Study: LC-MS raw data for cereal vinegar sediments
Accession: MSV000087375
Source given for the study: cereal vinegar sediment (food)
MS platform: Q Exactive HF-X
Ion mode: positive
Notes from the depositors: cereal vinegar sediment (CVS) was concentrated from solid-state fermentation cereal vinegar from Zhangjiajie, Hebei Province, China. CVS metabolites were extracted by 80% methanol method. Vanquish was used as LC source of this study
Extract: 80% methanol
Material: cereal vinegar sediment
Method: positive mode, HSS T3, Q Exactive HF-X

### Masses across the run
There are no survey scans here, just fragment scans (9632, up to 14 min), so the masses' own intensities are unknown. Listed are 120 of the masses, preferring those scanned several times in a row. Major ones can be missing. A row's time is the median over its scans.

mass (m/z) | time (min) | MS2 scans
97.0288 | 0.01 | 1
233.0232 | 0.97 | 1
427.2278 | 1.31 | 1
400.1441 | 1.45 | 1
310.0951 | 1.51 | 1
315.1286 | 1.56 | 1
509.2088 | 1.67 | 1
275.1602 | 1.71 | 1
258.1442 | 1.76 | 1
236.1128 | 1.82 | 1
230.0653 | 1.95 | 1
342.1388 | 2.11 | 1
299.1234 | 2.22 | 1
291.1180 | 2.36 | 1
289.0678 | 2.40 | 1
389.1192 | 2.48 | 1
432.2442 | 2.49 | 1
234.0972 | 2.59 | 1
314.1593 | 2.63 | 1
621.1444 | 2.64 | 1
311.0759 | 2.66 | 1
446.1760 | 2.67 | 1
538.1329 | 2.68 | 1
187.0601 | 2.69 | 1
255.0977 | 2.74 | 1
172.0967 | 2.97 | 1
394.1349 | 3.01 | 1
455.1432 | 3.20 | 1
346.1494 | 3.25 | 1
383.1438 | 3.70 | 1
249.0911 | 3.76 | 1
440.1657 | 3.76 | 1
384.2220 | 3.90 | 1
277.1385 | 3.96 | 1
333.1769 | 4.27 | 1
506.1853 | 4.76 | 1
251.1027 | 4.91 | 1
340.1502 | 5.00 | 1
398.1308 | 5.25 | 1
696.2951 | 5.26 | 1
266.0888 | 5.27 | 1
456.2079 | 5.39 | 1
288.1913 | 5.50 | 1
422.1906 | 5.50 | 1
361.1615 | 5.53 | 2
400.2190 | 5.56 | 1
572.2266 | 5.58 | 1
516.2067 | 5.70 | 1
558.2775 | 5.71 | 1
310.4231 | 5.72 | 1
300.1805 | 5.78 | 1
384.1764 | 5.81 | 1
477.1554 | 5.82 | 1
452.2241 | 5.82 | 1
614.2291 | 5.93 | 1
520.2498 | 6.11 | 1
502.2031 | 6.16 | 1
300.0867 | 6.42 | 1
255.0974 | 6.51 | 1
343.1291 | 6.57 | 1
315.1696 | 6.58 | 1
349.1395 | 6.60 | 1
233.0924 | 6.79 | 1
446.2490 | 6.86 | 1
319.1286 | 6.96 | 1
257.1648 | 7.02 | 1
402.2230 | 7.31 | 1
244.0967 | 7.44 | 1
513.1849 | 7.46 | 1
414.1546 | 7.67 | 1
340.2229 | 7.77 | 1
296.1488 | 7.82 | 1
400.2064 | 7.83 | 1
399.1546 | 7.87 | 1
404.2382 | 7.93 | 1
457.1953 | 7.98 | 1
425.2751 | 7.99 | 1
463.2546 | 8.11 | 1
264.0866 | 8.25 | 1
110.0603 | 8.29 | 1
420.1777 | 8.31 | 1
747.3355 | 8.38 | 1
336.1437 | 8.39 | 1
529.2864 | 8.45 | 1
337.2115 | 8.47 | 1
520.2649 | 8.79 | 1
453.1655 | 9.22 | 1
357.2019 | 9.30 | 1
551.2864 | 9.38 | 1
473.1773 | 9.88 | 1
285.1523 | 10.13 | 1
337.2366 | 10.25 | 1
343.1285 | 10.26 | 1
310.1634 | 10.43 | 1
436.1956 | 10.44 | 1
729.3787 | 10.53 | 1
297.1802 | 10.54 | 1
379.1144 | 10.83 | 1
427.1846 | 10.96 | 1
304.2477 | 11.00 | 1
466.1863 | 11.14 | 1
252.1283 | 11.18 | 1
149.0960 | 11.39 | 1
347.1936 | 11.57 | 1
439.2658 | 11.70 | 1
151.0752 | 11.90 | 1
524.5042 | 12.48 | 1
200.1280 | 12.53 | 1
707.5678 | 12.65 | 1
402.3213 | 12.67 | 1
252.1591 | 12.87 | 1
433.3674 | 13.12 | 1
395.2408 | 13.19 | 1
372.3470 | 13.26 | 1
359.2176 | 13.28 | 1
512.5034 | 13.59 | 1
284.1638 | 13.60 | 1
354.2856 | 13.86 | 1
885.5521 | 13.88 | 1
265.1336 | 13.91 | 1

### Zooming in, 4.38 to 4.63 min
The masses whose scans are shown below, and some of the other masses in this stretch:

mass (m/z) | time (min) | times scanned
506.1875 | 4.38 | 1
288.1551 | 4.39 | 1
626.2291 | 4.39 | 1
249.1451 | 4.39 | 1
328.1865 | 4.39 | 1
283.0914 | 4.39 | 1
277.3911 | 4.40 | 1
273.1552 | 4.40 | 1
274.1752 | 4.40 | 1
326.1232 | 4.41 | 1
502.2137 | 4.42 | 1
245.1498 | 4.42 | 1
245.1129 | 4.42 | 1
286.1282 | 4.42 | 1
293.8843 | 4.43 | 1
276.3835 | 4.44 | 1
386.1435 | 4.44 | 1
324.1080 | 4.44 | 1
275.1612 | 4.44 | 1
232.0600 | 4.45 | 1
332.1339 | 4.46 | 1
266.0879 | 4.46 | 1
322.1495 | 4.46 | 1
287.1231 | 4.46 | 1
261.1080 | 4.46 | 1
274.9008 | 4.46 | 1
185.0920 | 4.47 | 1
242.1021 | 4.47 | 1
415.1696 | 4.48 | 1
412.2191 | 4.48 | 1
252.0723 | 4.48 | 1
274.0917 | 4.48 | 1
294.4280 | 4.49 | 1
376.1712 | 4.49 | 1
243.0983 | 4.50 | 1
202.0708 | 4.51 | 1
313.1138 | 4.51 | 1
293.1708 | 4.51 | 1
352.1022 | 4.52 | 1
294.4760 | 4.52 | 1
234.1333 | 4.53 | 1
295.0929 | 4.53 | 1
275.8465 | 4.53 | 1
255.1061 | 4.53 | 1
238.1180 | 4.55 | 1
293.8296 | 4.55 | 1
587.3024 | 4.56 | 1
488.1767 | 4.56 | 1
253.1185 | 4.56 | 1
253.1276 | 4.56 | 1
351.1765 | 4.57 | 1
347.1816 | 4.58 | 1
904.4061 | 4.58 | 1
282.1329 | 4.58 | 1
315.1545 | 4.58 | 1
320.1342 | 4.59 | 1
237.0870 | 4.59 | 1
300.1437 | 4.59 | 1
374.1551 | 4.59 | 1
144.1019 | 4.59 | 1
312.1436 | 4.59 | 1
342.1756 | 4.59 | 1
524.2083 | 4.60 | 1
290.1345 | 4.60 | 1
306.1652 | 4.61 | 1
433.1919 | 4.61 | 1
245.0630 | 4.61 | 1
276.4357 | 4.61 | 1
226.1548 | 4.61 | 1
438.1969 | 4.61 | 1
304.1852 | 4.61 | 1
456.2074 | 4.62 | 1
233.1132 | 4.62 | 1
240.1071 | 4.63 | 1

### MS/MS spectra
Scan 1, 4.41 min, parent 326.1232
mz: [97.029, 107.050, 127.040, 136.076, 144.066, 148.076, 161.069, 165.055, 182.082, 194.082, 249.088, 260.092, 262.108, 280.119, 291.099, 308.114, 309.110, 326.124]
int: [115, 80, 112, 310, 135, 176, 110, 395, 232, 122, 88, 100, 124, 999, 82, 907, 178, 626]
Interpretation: Ion formula C15H20NO7+; adduct and structure open. Likely class: Carboxylic acids and derivatives.
Assigned peaks: 97.029 C5H5O2+; 107.050 C7H7O+; 127.040 C6H7O3+; 136.076 C8H10NO+; 144.066 C6H10NO3+; 148.076 C9H10NO+; 165.055 C9H9O3+; 182.082 C9H12NO3+; 194.082 C10H12NO3+; 260.092 C14H14NO4+; 262.108 C14H16NO4+; 280.119 C14H18NO5+; 308.114 C15H18NO6+; 326.124 C15H20NO7+ (precursor)

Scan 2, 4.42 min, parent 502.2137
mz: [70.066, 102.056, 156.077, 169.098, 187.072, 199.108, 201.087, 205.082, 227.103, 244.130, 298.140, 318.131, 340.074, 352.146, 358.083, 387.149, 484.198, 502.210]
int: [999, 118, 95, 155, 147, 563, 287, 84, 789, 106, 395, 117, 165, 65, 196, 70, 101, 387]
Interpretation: C20H32N5O10+; most likely C20H31N5O10 as [M+H]+. No structure assigned. Likely class: Polypeptides.
Assigned peaks: 70.066 C4H8N+; 102.056 C4H8NO2+; 156.077 C6H10N3O2+; 169.098 C8H13N2O2+; 187.072 C7H11N2O4+; 199.108 C9H15N2O3+; 205.082 C7H13N2O5+; 227.103 C10H15N2O4+; 244.130 C10H18N3O4+; 318.131 C12H20N3O7+; 340.074 C8H14N5O10+

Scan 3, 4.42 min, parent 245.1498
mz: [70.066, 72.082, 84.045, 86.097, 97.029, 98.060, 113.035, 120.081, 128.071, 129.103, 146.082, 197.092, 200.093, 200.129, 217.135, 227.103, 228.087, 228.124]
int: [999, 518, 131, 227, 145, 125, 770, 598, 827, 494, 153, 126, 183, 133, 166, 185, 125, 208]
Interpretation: Ion formula C11H21N2O4+; adduct and structure open. Likely class: Carboxylic acids and derivatives.
Assigned peaks: 70.066 C4H8N+; 72.082 C4H10N+; 84.045 C4H6NO+; 86.097 C5H12N+; 97.029 C5H5O2+; 98.060 C5H8NO+; 113.035 C4H5N2O2+; 120.081 C8H10N+; 128.071 C6H10NO2+; 129.103 C6H13N2O+; 146.082 C6H12NO3+; 197.092 C9H13N2O3+; 200.093 C9H14NO4+; 200.129 C10H18NO3+; 228.124 C11H18NO4+

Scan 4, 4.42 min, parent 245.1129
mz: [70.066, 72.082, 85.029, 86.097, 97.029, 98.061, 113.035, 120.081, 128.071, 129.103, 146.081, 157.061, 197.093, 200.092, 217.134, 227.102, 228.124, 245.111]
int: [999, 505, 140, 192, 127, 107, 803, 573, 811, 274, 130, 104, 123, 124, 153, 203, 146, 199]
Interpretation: C10H17N2O5+; most likely C10H16N2O5 as [M+H]+. No structure assigned.
Assigned peaks: 70.066 C4H8N+; 72.082 C4H10N+; 85.029 C4H5O2+; 86.097 C5H12N+; 97.029 C5H5O2+; 98.061 C5H8NO+; 113.035 C4H5N2O2+; 120.081 C8H10N+; 128.071 C6H10NO2+; 129.103 C6H13N2O+; 146.081 C6H12NO3+; 157.061 C6H9N2O3+; 197.093 C9H13N2O3+; 200.092 C9H14NO4+; 245.111 C10H17N2O5+ (precursor)

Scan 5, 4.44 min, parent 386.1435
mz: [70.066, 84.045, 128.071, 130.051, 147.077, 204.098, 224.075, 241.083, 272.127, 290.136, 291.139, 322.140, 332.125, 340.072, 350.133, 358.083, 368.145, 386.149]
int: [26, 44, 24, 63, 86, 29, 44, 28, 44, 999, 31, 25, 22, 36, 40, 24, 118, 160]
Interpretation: By mass alone: 147.077 C5H11N2O3+, 130.051 C5H8NO3+. Formula: undetermined. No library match.

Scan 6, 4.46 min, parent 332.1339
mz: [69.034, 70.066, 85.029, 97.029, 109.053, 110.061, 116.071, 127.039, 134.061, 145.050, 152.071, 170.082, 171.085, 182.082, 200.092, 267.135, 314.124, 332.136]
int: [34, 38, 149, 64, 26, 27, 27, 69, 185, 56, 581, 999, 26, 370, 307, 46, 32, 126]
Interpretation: Ion formula C14H22NO8+; adduct and structure open.
Assigned peaks: 85.029 C4H5O2+; 97.029 C5H5O2+; 127.039 C6H7O3+; 134.061 C8H8NO+; 145.050 C6H9O4+; 152.071 C8H10NO2+; 170.082 C8H12NO3+; 182.082 C9H12NO3+; 200.092 C9H14NO4+; 332.136 C14H22NO8+ (precursor)

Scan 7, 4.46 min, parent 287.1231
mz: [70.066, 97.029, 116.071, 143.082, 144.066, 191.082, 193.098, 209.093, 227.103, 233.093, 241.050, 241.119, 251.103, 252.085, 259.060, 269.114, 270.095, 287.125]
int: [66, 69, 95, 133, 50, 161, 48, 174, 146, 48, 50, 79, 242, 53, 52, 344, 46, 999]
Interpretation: Ion formula C12H19N2O6+; adduct and structure open.
Assigned peaks: 70.066 C4H8N+; 97.029 C5H5O2+; 116.071 C5H10NO2+; 143.082 C6H11N2O2+; 144.066 C6H10NO3+; 191.082 C10H11N2O2+; 193.098 C10H13N2O2+; 209.093 C10H13N2O3+; 227.103 C10H15N2O4+; 233.093 C12H13N2O3+; 241.119 C11H17N2O4+; 251.103 C12H15N2O4+; 269.114 C12H17N2O5+; 287.125 C12H19N2O6+ (precursor)

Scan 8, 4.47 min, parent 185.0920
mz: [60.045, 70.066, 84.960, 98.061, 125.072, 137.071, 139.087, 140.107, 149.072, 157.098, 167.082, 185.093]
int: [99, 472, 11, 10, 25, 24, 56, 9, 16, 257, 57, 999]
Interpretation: Ion formula C8H13N2O3+; adduct and structure open. Likely class: Carboxylic acids and derivatives.
Chance of each structure for C8H12N2O3 [M+H]+: O=C1NC(CO)C(=O)N2CCCC12 0.47; not listed 0.53
Assigned peaks: 60.045 C2H6NO+; 70.066 C4H8N+; 125.072 C6H9N2O+; 137.071 C7H9N2O+; 139.087 C7H11N2O+; 157.098 C7H13N2O2+; 167.082 C8H11N2O2+; 185.093 C8H13N2O3+ (precursor)

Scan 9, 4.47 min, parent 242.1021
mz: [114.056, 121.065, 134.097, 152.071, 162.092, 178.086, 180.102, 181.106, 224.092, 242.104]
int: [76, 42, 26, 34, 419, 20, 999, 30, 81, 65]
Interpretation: Ion formula C11H16NO5+; adduct and structure open. Likely class: Carboxylic acids and derivatives.
Assigned peaks: 114.056 C5H8NO2+; 121.065 C8H9O+; 162.092 C10H12NO+; 180.102 C10H14NO2+; 224.092 C11H14NO4+; 242.104 C11H16NO5+ (precursor)

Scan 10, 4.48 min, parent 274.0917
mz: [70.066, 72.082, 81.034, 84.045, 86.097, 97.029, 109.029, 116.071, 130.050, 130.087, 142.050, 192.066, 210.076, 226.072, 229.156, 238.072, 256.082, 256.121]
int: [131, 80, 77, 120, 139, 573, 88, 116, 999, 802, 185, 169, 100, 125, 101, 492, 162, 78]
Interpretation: Ion formula C11H16NO7+; adduct and structure open.
Chance of each structure for C11H17NO8 [M+H-H2O]+: N-Fructosyl pyroglutamate, O=C(O)C1CCC(=O)N1CC1(O)OC(CO)C(O)C1O 0.12; O=C(O)C1CCC(=O)N1CC1(O)OCC(O)C(O)C1O 0.07; O=C(CN1C(=O)CCC1C(=O)O)C(O)C(O)C(O)CO 0.04; not listed 0.77
Assigned peaks: 70.066 C4H8N+; 72.082 C4H10N+; 81.034 C5H5O+; 84.045 C4H6NO+; 86.097 C5H12N+; 97.029 C5H5O2+; 109.029 C6H5O2+; 116.071 C5H10NO2+; 130.050 C5H8NO3+; 130.087 C6H12NO2+; 142.050 C6H8NO3+; 192.066 C10H10NO3+; 226.072 C10H12NO5+; 238.072 C11H12NO5+; 256.082 C11H14NO6+

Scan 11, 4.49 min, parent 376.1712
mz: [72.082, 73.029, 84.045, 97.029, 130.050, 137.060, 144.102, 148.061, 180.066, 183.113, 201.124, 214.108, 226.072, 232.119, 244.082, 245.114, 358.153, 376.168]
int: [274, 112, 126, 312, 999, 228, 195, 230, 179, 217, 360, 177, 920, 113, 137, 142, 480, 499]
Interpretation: C15H26N3O8+; most likely C15H25N3O8 as [M+H]+. No structure assigned.
Assigned peaks: 72.082 C4H10N+; 73.029 C3H5O2+; 84.045 C4H6NO+; 97.029 C5H5O2+; 130.050 C5H8NO3+; 137.060 C8H9O2+; 144.102 C7H14NO2+; 148.061 C5H10NO4+; 180.066 C9H10NO3+; 183.113 C9H15N2O2+; 201.124 C9H17N2O3+; 214.108 C10H16NO4+; 226.072 C10H12NO5+; 232.119 C10H18NO5+; 245.114 C10H17N2O5+

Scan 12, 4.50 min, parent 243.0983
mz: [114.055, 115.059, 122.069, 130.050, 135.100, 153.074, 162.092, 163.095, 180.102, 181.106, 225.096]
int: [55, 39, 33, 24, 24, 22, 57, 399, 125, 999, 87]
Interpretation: Tentative composition C10H15N2O5+. Another ion of the same compound would help confirm this. Much of the strong signal is not assigned to this ion.

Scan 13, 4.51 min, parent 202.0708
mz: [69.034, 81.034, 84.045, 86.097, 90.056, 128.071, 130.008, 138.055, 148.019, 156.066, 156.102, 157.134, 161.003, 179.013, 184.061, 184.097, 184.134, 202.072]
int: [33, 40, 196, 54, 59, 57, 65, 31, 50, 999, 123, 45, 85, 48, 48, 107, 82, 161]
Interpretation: C8H12NO5+; most likely C8H11NO5 as [M+H]+. No structure assigned.
Chance of each structure for C8H11NO5 [M+H]+: 1-(1-carboxyethyl)-5-oxopyrrolidine-2-carboxylic acid, CC(C(=O)O)N1C(=O)CCC1C(=O)O 0.43; 1-(2-carboxyethyl)-5-oxopyrrolidine-2-carboxylic acid, O=C(O)CCN1C(=O)CCC1C(=O)O 0.05; not listed 0.52
Assigned peaks: 84.045 C4H6NO+; 86.097 C5H12N+; 90.056 C3H8NO2+; 128.071 C6H10NO2+; 156.066 C7H10NO3+; 184.061 C8H10NO4+; 202.072 C8H12NO5+ (precursor)

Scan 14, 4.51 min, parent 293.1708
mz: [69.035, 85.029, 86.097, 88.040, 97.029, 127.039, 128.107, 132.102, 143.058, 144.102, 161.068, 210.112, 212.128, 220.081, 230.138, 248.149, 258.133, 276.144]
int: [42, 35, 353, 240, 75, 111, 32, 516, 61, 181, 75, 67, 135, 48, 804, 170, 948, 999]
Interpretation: By mass alone: 97.029 C5H5O2+, 88.040 C3H6NO2+, 86.097 C5H12N+. Commonly read as 86.097 (leucine or isoleucine immonium), though other structures fit. Formula: undetermined. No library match.

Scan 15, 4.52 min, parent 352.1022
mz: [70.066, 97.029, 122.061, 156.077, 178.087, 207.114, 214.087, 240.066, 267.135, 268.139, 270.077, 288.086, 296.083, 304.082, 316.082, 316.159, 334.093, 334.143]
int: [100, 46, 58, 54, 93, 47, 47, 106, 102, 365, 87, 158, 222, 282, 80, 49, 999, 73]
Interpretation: Neutral losses: H2O to 334.093. By mass alone: 156.077 C6H10N3O2+, 122.061 C7H8NO+, 70.066 C4H8N+. Formula: undetermined. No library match.

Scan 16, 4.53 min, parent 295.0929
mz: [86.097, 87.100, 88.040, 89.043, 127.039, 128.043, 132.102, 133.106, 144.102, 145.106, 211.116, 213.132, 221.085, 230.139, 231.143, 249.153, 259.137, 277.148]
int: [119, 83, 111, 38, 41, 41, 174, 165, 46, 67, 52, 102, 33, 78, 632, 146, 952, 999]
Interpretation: By mass alone: 88.040 C3H6NO2+, 86.097 C5H12N+. Formula: undetermined. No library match.

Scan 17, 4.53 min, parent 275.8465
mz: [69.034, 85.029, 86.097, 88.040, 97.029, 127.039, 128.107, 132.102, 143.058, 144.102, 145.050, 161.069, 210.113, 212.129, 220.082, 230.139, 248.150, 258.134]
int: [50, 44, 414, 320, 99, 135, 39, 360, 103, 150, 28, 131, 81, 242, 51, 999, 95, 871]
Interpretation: Formula: undetermined. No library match.

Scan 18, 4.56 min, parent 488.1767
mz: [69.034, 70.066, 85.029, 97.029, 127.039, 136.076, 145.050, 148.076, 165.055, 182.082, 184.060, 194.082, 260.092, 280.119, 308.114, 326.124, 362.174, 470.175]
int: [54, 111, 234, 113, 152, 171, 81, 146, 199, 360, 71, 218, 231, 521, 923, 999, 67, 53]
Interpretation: Ion formula C21H30NO12+; adduct and structure open.
Assigned peaks: 69.034 C4H5O+; 70.066 C4H8N+; 85.029 C4H5O2+; 97.029 C5H5O2+; 127.039 C6H7O3+; 136.076 C8H10NO+; 145.050 C6H9O4+; 148.076 C9H10NO+; 165.055 C9H9O3+; 182.082 C9H12NO3+; 184.060 C8H10NO4+; 194.082 C10H12NO3+; 260.092 C14H14NO4+; 280.119 C14H18NO5+; 308.114 C15H18NO6+; 326.124 C15H20NO7+

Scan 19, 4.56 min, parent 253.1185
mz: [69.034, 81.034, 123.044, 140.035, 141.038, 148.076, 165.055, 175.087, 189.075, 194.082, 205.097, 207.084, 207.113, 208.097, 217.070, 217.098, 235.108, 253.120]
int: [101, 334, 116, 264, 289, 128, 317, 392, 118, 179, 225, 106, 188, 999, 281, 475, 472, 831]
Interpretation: Ion formula C12H17N2O4+; adduct and structure open.
Assigned peaks: 69.034 C4H5O+; 81.034 C5H5O+; 123.044 C7H7O2+; 140.035 C6H6NO3+; 148.076 C9H10NO+; 165.055 C9H9O3+; 175.087 C10H11N2O+; 194.082 C10H12NO3+; 205.097 C11H13N2O2+; 207.113 C11H15N2O2+; 208.097 C11H14NO3+; 217.098 C12H13N2O2+; 235.108 C12H15N2O3+; 253.120 C12H17N2O4+ (precursor)

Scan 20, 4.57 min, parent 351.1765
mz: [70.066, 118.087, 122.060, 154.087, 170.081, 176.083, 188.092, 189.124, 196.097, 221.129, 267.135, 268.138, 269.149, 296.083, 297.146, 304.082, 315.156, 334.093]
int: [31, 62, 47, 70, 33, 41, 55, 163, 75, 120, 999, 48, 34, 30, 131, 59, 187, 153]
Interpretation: C14H27N2O8+; most likely C14H26N2O8 as [M+H]+. No structure assigned. Likely class: Carboxylic acids and derivatives.
Assigned peaks: 118.087 C5H12NO2+; 122.060 C7H8NO+; 154.087 C8H12NO2+; 188.092 C8H14NO4+; 189.124 C8H17N2O3+; 221.129 C12H17N2O2+; 267.135 C13H19N2O4+; 297.146 C14H21N2O5+; 315.156 C14H23N2O6+

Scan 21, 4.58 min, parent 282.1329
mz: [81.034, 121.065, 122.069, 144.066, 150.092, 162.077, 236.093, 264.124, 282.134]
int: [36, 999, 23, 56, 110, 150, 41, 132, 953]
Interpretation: Ion formula C14H20NO5+; adduct and structure open.
Assigned peaks: 121.065 C8H9O+; 144.066 C6H10NO3+; 150.092 C9H12NO+; 162.077 C6H12NO4+; 236.093 C12H14NO4+; 264.124 C14H18NO4+; 282.134 C14H20NO5+ (precursor)

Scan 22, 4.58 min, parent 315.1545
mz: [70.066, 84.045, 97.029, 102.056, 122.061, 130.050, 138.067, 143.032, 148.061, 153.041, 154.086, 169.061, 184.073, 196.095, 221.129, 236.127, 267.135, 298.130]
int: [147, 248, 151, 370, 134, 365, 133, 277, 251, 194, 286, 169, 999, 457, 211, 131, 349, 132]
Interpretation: Neutral losses: NH3 to 298.130. By mass alone: 169.061 C7H9N2O3+, 148.061 C5H10NO4+, 138.067 C6H8N3O+, 130.050 C5H8NO3+, 122.061 C7H8NO+, 102.056 C4H8NO2+, 97.029 C5H5O2+, 84.045 C4H6NO+, 70.066 C4H8N+. Commonly read as 84.045 (glutamate or glutamine fragment), though other structures fit. Formula: undetermined. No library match.

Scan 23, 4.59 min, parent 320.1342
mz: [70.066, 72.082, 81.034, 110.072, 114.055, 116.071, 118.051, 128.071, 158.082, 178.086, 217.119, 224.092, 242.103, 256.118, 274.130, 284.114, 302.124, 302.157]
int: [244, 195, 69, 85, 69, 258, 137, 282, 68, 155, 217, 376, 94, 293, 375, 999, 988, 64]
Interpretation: Ion formula C13H22NO8+; adduct and structure open. Likely class: Carboxylic acids and derivatives.
Assigned peaks: 70.066 C4H8N+; 72.082 C4H10N+; 81.034 C5H5O+; 114.055 C5H8NO2+; 116.071 C5H10NO2+; 118.051 C4H8NO3+; 128.071 C6H10NO2+; 158.082 C7H12NO3+; 178.086 C10H12NO2+; 224.092 C11H14NO4+; 242.103 C11H16NO5+; 274.130 C12H20NO6+; 284.114 C13H18NO6+; 302.124 C13H20NO7+

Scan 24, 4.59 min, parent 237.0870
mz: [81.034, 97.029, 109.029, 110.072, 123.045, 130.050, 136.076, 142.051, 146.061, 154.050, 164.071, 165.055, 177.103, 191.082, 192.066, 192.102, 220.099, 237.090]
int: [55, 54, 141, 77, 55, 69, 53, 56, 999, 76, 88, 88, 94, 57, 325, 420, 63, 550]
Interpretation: Neutral losses: CH3NO to 192.066. By mass alone: 154.050 C7H8NO3+, 142.051 C6H8NO3+, 136.076 C8H10NO+, 130.050 C5H8NO3+, 123.045 C7H7O2+, 109.029 C6H5O2+, 97.029 C5H5O2+, 81.034 C5H5O+. Formula: undetermined. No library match.

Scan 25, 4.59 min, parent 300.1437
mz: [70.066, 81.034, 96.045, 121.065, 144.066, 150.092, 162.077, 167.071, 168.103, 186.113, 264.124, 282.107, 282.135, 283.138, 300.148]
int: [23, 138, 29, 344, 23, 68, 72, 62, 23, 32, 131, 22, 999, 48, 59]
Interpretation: C14H22NO6+; most likely C14H21NO6 as [M+H]+. No structure assigned.
Chance of each structure for C14H21NO6 [M+H]+: Oc1ccc(CCNCC2(O)OCC(O)C(O)C2O)cc1 (in silico) 0.06; OCC1OC(O)(CNCCc2ccc(O)cc2)C(O)C1O (in silico) 0.05; not listed 0.89
Assigned peaks: 81.034 C5H5O+; 121.065 C8H9O+; 150.092 C9H12NO+; 162.077 C6H12NO4+; 167.071 C9H11O3+; 264.124 C14H18NO4+; 282.135 C14H20NO5+; 300.148 C14H22NO6+ (precursor)

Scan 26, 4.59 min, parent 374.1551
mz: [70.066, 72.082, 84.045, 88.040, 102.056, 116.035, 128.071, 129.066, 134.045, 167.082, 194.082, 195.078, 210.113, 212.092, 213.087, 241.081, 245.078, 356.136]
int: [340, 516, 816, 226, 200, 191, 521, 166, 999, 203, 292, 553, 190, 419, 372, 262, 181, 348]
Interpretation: Formula candidates: C15H24N3O8+ 0.84. The first would be C15H23N3O8 as [M+H]+. Assuming C15H24N3O8+: peaks explained: 245.078 C9H13N2O6+, 213.087 C9H13N2O4+, 212.092 C10H14NO4+, 210.113 C11H16NO3+, 195.078 C9H11N2O3+, 194.082 C10H12NO3+, 167.082 C8H11N2O2+, 134.045 C4H8NO4+, 129.066 C5H9N2O2+, 128.071 C6H10NO2+, 116.035 C4H6NO3+, 102.056 C4H8NO2+, 88.040 C3H6NO2+, 84.045 C4H6NO+, 72.082 C4H10N+, 70.066 C4H8N+. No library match.

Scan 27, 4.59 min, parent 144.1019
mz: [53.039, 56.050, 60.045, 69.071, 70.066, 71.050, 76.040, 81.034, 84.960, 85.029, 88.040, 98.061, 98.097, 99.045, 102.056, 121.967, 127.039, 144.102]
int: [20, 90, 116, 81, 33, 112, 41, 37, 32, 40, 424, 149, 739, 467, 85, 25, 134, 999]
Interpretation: Ion formula C7H14NO2+; adduct and structure open. Likely class: Carboxylic acids and derivatives.
Assigned peaks: 56.050 C3H6N+; 60.045 C2H6NO+; 69.071 C5H9+; 70.066 C4H8N+; 71.050 C4H7O+; 76.040 C2H6NO2+; 81.034 C5H5O+; 85.029 C4H5O2+; 88.040 C3H6NO2+; 98.061 C5H8NO+; 98.097 C6H12N+; 99.045 C5H7O2+; 102.056 C4H8NO2+; 144.102 C7H14NO2+ (precursor)

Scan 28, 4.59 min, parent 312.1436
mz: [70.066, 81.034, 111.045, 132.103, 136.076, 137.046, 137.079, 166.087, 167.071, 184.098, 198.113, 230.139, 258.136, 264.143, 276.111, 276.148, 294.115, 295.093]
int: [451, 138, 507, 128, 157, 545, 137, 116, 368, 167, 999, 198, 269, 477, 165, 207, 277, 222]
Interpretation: Neutral losses: C6H10O4 to 166.087. By mass alone: 137.046 C5H5N4O+, 132.103 C6H14NO2+, 111.045 C6H7O2+, 70.066 C4H8N+. Commonly read as 70.066 (proline immonium), though other structures fit. Formula: undetermined. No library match.

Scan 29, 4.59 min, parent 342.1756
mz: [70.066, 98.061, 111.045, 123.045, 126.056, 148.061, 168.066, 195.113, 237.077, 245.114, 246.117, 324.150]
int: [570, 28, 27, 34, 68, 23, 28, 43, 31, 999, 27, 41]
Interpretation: By mass alone: 126.056 C6H8NO2+, 70.066 C4H8N+. Commonly read as 70.066 (proline immonium), though other structures fit. Formula: undetermined. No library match.

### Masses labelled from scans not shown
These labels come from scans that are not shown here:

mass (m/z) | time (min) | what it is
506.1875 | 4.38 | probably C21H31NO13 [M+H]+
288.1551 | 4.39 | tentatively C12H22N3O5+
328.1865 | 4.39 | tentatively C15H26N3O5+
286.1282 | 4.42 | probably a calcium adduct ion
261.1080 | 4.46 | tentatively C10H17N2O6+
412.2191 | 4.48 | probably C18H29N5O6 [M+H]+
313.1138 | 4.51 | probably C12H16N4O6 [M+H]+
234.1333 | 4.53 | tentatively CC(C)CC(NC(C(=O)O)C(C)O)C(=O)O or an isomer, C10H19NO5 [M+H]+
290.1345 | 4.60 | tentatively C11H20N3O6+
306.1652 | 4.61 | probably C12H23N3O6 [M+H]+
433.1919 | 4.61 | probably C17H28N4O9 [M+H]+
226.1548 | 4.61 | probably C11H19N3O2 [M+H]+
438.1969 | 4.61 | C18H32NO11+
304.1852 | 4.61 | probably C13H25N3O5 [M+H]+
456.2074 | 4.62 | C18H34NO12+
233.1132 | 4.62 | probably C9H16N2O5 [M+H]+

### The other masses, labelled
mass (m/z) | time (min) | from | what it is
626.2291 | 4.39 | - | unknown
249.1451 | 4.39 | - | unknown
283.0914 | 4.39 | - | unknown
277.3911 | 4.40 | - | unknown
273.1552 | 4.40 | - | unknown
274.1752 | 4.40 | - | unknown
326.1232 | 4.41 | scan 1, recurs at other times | C15H20NO7+ (perhaps background, or a peak's tail)
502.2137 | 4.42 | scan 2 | probably C20H31N5O10 [M+H]+
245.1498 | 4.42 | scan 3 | C11H21N2O4+
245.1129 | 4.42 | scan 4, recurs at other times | probably C10H16N2O5 [M+H]+ (perhaps background, or a peak's tail)
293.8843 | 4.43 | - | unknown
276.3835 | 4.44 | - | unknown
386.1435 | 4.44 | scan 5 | unknown
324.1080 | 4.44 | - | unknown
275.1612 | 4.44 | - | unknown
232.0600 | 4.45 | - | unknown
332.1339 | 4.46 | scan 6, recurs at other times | C14H22NO8+ (perhaps background, or a peak's tail)
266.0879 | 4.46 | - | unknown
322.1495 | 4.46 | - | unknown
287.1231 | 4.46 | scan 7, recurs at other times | C12H19N2O6+ (perhaps background, or a peak's tail)
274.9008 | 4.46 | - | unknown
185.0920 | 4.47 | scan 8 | C8H13N2O3+
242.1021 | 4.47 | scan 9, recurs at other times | C11H16NO5+ (perhaps background, or a peak's tail)
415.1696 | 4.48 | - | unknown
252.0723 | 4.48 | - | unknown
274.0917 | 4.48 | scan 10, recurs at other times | C11H16NO7+ (perhaps background, or a peak's tail)
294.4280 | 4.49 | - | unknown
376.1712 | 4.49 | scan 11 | probably C15H25N3O8 [M+H]+
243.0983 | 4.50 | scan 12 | tentatively C10H15N2O5+ (the spectrum may be mixed)
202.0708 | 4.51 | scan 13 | probably C8H11NO5 [M+H]+
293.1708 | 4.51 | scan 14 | unknown
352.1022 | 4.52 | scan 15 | unknown
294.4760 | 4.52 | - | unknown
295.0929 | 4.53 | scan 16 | unknown
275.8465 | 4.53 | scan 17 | unknown
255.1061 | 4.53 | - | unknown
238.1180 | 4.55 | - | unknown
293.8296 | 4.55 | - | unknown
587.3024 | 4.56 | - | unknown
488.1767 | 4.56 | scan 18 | C21H30NO12+
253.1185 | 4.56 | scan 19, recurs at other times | C12H17N2O4+ (perhaps background, or a peak's tail)
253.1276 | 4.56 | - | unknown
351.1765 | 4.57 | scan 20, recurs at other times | probably C14H26N2O8 [M+H]+ (perhaps background, or a peak's tail)
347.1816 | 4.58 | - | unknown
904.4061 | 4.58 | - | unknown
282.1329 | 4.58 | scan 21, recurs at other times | C14H20NO5+ (perhaps background, or a peak's tail)
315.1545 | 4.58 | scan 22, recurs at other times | unknown (perhaps background, or a peak's tail)
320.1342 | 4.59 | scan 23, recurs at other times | C13H22NO8+ (perhaps background, or a peak's tail)
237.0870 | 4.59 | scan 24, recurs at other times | unknown (perhaps background, or a peak's tail)
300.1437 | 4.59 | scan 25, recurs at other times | probably C14H21NO6 [M+H]+ (perhaps background, or a peak's tail)
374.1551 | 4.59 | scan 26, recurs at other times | unknown (perhaps background, or a peak's tail)
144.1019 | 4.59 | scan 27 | C7H14NO2+
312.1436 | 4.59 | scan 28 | unknown
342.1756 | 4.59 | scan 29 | unknown
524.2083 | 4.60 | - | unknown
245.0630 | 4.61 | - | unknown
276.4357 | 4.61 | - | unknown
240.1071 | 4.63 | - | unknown